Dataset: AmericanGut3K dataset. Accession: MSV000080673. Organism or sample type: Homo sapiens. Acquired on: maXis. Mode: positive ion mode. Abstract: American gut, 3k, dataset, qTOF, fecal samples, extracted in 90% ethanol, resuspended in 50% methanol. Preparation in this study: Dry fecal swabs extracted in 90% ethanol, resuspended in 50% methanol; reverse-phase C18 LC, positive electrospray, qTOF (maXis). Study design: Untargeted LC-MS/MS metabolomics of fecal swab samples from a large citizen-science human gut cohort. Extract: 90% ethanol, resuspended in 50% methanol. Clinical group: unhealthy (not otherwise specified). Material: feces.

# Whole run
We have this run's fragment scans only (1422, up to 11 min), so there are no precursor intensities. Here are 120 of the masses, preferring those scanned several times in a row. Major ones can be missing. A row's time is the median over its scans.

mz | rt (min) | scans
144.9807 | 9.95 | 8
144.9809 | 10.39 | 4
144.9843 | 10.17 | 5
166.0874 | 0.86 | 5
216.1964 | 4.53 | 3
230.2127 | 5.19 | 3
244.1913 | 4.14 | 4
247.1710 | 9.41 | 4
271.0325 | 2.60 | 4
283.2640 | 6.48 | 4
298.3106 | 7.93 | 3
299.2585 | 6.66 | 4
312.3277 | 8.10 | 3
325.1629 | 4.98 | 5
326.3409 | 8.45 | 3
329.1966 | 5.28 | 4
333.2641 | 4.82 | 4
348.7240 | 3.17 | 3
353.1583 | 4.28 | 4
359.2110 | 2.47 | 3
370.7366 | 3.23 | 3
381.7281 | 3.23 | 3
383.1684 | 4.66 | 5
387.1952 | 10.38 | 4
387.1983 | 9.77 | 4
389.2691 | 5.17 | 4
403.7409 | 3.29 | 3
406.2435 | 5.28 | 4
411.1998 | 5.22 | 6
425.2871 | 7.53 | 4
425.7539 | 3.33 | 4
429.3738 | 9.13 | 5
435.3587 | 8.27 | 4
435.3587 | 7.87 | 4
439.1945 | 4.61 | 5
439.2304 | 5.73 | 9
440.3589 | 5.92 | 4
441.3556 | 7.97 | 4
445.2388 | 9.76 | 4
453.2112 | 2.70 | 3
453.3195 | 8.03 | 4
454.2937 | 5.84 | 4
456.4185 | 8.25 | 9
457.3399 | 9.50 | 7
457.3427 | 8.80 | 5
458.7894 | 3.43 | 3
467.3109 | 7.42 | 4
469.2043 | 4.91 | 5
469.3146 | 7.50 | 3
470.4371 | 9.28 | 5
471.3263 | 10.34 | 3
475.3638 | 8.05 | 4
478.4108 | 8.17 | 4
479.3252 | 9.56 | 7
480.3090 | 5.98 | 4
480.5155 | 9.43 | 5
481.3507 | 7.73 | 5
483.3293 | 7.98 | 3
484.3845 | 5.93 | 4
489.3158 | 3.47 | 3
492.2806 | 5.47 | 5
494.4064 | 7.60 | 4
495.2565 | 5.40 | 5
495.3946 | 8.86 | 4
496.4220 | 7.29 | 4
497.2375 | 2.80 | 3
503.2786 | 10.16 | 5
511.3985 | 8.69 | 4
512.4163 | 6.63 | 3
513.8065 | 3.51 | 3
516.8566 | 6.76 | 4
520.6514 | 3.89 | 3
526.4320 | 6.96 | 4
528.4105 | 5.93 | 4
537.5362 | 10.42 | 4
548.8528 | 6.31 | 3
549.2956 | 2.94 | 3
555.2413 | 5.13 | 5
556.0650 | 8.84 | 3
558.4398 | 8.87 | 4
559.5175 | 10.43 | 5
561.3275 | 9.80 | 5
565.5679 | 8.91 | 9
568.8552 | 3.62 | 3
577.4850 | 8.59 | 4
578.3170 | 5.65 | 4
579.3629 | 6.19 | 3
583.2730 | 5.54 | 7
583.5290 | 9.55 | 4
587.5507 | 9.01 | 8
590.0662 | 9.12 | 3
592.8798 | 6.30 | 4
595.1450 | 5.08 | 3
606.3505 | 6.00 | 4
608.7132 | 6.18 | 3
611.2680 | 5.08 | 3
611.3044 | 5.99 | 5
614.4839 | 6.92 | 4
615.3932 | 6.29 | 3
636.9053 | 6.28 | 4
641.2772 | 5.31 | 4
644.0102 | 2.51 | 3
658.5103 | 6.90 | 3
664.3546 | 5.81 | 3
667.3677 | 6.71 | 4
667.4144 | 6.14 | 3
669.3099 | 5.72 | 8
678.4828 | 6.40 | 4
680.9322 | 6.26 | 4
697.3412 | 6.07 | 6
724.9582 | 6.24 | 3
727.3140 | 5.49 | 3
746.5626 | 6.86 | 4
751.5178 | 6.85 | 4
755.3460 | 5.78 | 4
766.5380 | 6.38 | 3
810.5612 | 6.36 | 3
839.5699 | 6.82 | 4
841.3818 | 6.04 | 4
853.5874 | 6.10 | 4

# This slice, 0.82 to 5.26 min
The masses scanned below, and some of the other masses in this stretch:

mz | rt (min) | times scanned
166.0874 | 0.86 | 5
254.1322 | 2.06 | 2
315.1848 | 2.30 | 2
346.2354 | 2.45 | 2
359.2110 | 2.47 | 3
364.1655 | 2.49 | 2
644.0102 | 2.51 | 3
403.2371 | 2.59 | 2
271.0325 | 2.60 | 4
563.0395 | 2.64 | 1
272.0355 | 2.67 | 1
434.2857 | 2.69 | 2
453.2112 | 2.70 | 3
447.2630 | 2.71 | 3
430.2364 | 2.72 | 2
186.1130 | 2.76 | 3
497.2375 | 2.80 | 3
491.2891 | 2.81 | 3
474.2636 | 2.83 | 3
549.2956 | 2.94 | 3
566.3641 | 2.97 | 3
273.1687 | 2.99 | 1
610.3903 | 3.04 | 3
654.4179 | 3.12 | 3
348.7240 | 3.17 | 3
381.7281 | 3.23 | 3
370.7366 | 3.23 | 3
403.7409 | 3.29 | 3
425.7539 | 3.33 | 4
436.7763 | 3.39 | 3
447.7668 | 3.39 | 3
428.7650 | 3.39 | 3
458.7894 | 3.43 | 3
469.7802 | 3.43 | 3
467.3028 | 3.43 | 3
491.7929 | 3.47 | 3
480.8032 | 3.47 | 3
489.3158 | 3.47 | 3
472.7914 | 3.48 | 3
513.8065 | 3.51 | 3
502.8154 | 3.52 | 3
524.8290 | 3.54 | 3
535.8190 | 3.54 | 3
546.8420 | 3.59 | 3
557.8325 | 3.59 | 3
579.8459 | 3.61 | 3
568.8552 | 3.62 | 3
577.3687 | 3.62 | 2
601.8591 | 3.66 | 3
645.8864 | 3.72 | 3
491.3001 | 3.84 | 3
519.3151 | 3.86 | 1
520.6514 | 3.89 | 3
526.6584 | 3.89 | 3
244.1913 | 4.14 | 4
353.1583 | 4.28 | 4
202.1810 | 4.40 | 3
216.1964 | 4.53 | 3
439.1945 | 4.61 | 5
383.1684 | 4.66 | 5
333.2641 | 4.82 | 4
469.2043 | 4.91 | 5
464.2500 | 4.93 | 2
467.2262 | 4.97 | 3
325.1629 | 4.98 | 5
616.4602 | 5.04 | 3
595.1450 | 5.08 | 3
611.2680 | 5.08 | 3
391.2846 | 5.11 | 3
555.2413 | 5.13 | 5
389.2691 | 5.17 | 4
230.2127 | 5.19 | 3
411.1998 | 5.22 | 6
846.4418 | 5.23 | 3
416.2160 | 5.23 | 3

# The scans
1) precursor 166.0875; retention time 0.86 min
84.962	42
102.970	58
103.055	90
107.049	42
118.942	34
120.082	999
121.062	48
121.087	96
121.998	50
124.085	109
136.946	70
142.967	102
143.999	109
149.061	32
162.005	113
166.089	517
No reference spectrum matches. Formula: undetermined. Precursor loses CH2O2 to 120.082. Fragments with one fitting formula: 103.055 C8H7+.

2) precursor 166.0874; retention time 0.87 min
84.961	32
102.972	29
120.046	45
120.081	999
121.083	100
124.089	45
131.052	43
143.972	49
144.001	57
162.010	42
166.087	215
Likely Phenylalanine, NC(Cc1ccccc1)C(=O)O (C9H11NO2, [M+H]+). A better scan would help confirm this. Estimated probability 0.71.
Peak formulas, by exact mass: 166.087 C9H12NO2+ precursor; 120.081 C8H10N+ phenylalanine immonium
Structure candidates for C9H11NO2 [M+H]+, most likely first: Phenylalanine, NC(Cc1ccccc1)C(=O)O (71%); something else (29%)

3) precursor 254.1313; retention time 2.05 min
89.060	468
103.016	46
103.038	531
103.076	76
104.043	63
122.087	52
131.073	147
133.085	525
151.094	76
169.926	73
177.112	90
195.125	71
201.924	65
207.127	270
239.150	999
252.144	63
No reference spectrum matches. Formula: undetermined.

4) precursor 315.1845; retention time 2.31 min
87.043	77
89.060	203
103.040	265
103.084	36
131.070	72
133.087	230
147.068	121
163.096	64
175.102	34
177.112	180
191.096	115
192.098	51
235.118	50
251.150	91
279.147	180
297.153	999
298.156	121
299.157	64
Probably not a sample metabolite as such: magnesium adduct ion, MgC15H31O3S+. Estimated probability 0.50.

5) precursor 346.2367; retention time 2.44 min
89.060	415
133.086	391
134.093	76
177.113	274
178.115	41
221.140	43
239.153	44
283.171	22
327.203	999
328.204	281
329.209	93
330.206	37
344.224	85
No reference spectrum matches. Formula: undetermined. Fragments with one fitting formula: 89.060 C4H9O2+.

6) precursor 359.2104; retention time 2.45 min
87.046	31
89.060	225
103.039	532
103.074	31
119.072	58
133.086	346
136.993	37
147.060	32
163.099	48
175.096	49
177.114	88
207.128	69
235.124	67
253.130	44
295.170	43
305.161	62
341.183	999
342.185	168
Probably not a sample metabolite as such: magnesium adduct ion, MgC17H35O4S+. Estimated probability 0.81.

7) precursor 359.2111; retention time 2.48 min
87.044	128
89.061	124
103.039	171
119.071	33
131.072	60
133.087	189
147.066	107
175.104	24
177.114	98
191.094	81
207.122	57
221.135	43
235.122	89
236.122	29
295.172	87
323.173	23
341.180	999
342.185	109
Probably not a sample metabolite as such: magnesium adduct ion, MgC17H35O4S+. Estimated probability 0.81.

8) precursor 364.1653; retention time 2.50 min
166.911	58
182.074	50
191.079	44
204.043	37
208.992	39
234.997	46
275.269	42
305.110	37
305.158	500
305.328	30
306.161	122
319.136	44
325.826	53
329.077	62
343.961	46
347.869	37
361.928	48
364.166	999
Tentative composition C21H22N3O3+.

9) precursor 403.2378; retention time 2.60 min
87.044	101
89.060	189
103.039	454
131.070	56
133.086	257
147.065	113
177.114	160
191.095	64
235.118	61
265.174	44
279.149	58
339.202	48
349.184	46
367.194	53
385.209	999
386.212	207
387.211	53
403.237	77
Probably not a sample metabolite as such: magnesium adduct ion, MgC14H36N4O6Na+. Estimated probability 0.73.

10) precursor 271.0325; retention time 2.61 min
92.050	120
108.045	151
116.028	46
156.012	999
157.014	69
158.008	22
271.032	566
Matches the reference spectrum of sulfamethizole. Formula C9H10N4O2S2, ion [M+H]+, structure c1cc(S(=O)(=O)Nc2nnc(C)s2)ccc1N.
Peak formulas, by exact mass: 271.032 C9H11N4O2S2+ precursor; 156.012 C6H6NO2S+ loss of C3H5N3S; 116.028 C3H6N3S+ loss of C6H5NO2S; 92.050 C6H6N+ loss of C3H5N3O2S2

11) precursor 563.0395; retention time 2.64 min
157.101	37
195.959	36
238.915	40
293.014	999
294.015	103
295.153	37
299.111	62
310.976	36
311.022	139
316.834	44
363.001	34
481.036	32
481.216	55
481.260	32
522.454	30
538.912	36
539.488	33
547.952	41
Appears at about the same time as scan 10, and the two masses fit one molecule, C9H10N4O2S2, as [M+H]+ there and [2M+Na]+ here. Without that clue: Tentative composition C24H30Br2NaO4+. Estimated probability 0.51.
Peak formulas, by exact mass: 293.014 C12H15BrNaO2+

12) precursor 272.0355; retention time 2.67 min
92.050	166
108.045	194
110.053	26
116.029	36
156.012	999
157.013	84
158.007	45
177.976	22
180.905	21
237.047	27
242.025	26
Tentative composition C9H11N4O2S2+. The selected precursor is its M+1 isotope peak.

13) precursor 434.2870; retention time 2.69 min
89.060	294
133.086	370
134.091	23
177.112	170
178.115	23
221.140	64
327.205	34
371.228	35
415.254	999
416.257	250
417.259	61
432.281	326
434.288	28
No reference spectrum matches. Formula: undetermined. Fragments with one fitting formula: 89.060 C4H9O2+.

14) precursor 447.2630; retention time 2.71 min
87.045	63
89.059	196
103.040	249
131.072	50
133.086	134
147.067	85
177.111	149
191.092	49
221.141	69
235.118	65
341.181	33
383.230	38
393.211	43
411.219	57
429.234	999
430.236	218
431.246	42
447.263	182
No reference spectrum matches. Formula: undetermined. Fragments with one fitting formula: 89.059 C4H9O2+.

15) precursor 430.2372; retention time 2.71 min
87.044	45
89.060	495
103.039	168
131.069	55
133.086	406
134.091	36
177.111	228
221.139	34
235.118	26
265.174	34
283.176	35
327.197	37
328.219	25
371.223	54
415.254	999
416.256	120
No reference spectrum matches. Formula: undetermined. Fragments with one fitting formula: 103.039 C4H7O3+, 89.060 C4H9O2+.

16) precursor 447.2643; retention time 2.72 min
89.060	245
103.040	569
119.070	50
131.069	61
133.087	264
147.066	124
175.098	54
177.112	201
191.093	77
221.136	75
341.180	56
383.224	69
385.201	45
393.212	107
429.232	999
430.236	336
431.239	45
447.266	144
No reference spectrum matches. Formula: undetermined. Fragments with one fitting formula: 89.060 C4H9O2+.

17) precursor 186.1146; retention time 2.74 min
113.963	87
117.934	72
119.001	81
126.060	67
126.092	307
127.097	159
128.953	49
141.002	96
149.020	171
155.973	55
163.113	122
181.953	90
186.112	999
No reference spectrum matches. Formula: undetermined. Fragments with one fitting formula: 126.092 C7H12NO+.

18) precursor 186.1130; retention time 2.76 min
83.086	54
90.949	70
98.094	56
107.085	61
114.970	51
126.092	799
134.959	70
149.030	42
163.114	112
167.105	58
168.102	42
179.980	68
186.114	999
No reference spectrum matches. Formula: undetermined. Precursor loses C2H4O2 to 126.092. Fragments with one fitting formula: 107.085 C8H11+, 83.086 C6H11+.

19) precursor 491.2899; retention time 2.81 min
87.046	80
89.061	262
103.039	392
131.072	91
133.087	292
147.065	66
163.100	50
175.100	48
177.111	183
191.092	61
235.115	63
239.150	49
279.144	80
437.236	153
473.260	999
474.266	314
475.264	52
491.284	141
Tentative composition C28H44O5P+. The call may need more than this one scan.

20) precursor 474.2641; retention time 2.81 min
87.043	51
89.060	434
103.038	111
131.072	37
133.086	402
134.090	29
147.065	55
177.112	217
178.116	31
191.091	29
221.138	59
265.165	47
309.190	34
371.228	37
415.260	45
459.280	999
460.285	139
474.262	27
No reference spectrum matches. Formula: undetermined. Fragments with one fitting formula: 103.038 C4H7O3+, 89.060 C4H9O2+, 87.043 C4H7O2+.

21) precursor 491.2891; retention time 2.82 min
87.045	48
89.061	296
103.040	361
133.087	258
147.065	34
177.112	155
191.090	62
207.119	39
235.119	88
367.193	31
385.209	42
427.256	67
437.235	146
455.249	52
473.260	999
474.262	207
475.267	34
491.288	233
Tentative composition C28H44O5P+. The call may need more than this one scan.

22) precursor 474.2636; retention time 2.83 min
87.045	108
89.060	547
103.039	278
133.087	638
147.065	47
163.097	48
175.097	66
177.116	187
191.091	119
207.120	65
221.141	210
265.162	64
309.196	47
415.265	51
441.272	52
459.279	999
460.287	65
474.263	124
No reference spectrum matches. Formula: undetermined. Fragments with one fitting formula: 103.039 C4H7O3+, 89.060 C4H9O2+, 87.045 C4H7O2+.

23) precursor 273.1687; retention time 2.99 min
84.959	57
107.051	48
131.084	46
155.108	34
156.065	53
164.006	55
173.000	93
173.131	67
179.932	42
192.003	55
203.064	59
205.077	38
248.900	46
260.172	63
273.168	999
Tentative composition C12H26NaO5+. A better scan would help confirm this.

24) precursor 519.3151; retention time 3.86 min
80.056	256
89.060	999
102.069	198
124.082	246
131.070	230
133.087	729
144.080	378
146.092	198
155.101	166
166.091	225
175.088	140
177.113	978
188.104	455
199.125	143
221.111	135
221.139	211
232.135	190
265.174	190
Tentative composition C26H47O10+. A better scan would help confirm this.

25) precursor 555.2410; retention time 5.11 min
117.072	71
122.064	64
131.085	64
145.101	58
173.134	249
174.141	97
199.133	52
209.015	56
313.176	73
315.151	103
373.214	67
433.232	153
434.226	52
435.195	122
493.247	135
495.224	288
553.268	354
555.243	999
Tentative composition C25H40NaO12+. A better scan would help confirm this.

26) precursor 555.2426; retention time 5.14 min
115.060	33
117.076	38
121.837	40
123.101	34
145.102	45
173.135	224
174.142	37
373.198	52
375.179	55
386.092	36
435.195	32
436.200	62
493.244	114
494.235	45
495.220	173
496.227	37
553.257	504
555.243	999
Tentative composition C25H40NaO12+. This ion alone may not settle the call.

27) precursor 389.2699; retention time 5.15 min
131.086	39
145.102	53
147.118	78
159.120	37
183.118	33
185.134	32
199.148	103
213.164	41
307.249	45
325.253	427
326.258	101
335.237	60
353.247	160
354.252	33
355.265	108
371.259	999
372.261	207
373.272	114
[M+H]+ of C24H36O4; a weak lead is 3,12-Diketocholanic acid, CC(CCC(=O)O)C1CCC2C3CCC4CC(=O)CCC4(C)C3CC(=O)C12C or something close to it. Estimated probability 0.51. Class: Steroids and steroid derivatives.
Peak formulas, by exact mass: 371.259 C24H35O3+ loss of H2O; 353.247 C24H33O2+ loss of 2 H2O; 335.237 C24H31O+ loss of 3 H2O; 325.253 C23H33O+ loss of CH2O2 + H2O; 213.164 C16H21+ loss of C8H16O4; 199.148 C15H19+ loss of C9H18O4
Structure candidates for C24H36O4 [M+H]+, most likely first: 3,12-Diketocholanic acid, CC(CCC(=O)O)C1CCC2C3CCC4CC(=O)CCC4(C)C3CC(=O)C12C (32%); 7,12-Dioxo-5beta-cholan-24-oic acid, CC(CCC(=O)O)C1CCC2C3C(=O)CC4CCCCC4(C)C3CC(=O)C12C (5%); something else (63%)

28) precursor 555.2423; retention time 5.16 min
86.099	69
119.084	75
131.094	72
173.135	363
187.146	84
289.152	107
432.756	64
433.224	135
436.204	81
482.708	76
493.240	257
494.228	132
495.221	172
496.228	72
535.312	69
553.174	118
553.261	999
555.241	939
Tentative composition C25H40NaO12+. This ion alone may not settle the call.

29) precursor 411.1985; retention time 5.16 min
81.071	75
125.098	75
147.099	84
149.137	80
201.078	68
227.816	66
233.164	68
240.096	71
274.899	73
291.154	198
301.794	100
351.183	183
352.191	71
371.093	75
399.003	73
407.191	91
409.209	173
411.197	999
Tentative composition C19H32NaO8+.

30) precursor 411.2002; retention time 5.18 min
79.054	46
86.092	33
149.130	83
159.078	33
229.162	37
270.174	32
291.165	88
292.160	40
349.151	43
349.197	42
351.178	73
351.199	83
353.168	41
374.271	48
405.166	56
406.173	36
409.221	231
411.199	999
The ion is C19H32NaO8+. A better scan would help confirm this.

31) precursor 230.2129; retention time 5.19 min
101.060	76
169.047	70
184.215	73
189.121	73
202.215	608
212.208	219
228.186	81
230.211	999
Tentative composition C13H28NO2+. Estimated probability 0.66.
Peak formulas, by exact mass: 230.211 C13H28NO2+ precursor; 202.215 C12H28NO+ loss of CO; 101.060 C5H9O2+ loss of C8H19N

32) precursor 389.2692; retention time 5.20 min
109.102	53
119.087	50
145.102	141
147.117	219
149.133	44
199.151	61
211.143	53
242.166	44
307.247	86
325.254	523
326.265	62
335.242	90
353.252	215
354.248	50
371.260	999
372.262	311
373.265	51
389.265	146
The ion is C24H37O4+. A better scan would help confirm this.

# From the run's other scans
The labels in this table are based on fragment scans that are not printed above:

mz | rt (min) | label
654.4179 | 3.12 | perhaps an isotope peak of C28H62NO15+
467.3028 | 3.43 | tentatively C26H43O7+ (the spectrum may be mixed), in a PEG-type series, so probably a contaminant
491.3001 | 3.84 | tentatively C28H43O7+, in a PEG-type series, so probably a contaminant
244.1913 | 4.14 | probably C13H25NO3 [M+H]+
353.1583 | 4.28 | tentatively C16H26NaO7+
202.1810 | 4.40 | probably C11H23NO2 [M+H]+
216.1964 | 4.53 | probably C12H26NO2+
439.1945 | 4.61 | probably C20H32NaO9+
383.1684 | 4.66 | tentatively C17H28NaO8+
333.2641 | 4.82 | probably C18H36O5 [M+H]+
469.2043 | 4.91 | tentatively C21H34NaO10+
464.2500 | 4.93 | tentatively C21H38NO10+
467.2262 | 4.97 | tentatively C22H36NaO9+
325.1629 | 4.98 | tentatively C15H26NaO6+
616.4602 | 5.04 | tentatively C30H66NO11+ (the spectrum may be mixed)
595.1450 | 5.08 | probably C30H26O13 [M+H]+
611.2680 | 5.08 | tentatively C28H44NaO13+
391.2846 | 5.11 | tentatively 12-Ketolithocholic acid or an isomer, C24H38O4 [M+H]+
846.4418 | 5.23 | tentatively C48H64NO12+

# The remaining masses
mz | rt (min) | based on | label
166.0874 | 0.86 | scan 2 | likely Phenylalanine, C9H11NO2 [M+H]+
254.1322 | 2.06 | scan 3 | unassigned
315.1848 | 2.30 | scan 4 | probably a magnesium adduct ion, in a PEG-type series, so probably a contaminant
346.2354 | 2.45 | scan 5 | unassigned
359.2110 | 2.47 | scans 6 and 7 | probably a magnesium adduct ion, in a PEG-type series, so probably a contaminant
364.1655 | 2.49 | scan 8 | tentatively C21H22N3O3+
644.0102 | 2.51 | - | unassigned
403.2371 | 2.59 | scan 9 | probably a magnesium adduct ion, in a PEG-type series, so probably a contaminant
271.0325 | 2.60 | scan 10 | putatively sulfamethizole, C9H10N4O2S2 [M+H]+, often an added standard
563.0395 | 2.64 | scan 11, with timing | tentatively C24H30Br2NaO4+, though it may just be [2M+Na]+ of the molecule that gives 271.0325 (putatively sulfamethizole), often an added standard
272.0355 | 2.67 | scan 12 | perhaps an isotope peak of C9H11N4O2S2+
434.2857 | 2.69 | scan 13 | unassigned
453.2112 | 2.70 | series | likely an ethoxylated polymer, one of a series 44.026 Da apart in neutral mass
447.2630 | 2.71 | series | likely an ethoxylated polymer, one of a series 44.026 Da apart in neutral mass
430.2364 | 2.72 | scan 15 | unassigned
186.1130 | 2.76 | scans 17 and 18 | unassigned
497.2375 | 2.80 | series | likely an ethoxylated polymer, one of a series 44.026 Da apart in neutral mass
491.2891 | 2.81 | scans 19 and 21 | tentatively C28H44O5P+, in a PEG-type series, so probably a contaminant
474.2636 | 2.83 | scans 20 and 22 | unassigned
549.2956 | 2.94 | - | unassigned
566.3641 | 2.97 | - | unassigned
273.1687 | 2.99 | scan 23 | tentatively C12H26NaO5+
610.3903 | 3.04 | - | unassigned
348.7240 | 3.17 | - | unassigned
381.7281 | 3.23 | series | likely an ethoxylated polymer, one of a series 44.026 Da apart in neutral mass
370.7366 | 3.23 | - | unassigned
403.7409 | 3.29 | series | likely an ethoxylated polymer, one of a series 44.026 Da apart in neutral mass
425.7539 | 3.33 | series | likely an ethoxylated polymer, one of a series 44.026 Da apart in neutral mass
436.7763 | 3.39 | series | likely an ethoxylated polymer, one of a series 44.026 Da apart in neutral mass
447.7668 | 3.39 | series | likely an ethoxylated polymer, one of a series 44.026 Da apart in neutral mass
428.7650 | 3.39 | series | likely an ethoxylated polymer, one of a series 44.026 Da apart in neutral mass
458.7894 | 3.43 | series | likely an ethoxylated polymer, one of a series 44.026 Da apart in neutral mass
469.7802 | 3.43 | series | likely an ethoxylated polymer, one of a series 44.026 Da apart in neutral mass
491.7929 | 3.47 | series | likely an ethoxylated polymer, one of a series 44.026 Da apart in neutral mass
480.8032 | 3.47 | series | likely an ethoxylated polymer, one of a series 44.026 Da apart in neutral mass
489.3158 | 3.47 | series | likely an ethoxylated polymer, one of a series 44.026 Da apart in neutral mass
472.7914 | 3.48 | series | likely an ethoxylated polymer, one of a series 44.026 Da apart in neutral mass
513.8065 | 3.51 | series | likely an ethoxylated polymer, one of a series 44.026 Da apart in neutral mass
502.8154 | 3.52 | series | likely an ethoxylated polymer, one of a series 44.026 Da apart in neutral mass
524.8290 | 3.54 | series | likely an ethoxylated polymer, one of a series 44.026 Da apart in neutral mass
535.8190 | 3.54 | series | likely an ethoxylated polymer, one of a series 44.026 Da apart in neutral mass
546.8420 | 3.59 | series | likely an ethoxylated polymer, one of a series 44.026 Da apart in neutral mass
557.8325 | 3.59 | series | likely an ethoxylated polymer, one of a series 44.026 Da apart in neutral mass
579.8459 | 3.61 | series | likely an ethoxylated polymer, one of a series 44.026 Da apart in neutral mass
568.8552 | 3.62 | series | likely an ethoxylated polymer, one of a series 44.026 Da apart in neutral mass
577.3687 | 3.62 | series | likely an ethoxylated polymer, one of a series 44.026 Da apart in neutral mass
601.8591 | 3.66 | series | likely an ethoxylated polymer, one of a series 44.026 Da apart in neutral mass
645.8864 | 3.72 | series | likely an ethoxylated polymer, one of a series 44.026 Da apart in neutral mass
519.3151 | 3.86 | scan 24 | tentatively C26H47O10+
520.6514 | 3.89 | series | likely an ethoxylated polymer, one of a series 44.026 Da apart in neutral mass
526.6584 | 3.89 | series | likely an ethoxylated polymer, one of a series 44.026 Da apart in neutral mass
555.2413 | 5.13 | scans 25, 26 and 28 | tentatively C25H40NaO12+
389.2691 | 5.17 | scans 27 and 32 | tentatively 3,12-Diketocholanic acid or an isomer, C24H36O4 [M+H]+
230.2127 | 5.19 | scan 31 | tentatively C13H28NO2+
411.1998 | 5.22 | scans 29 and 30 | tentatively C19H32NaO8+
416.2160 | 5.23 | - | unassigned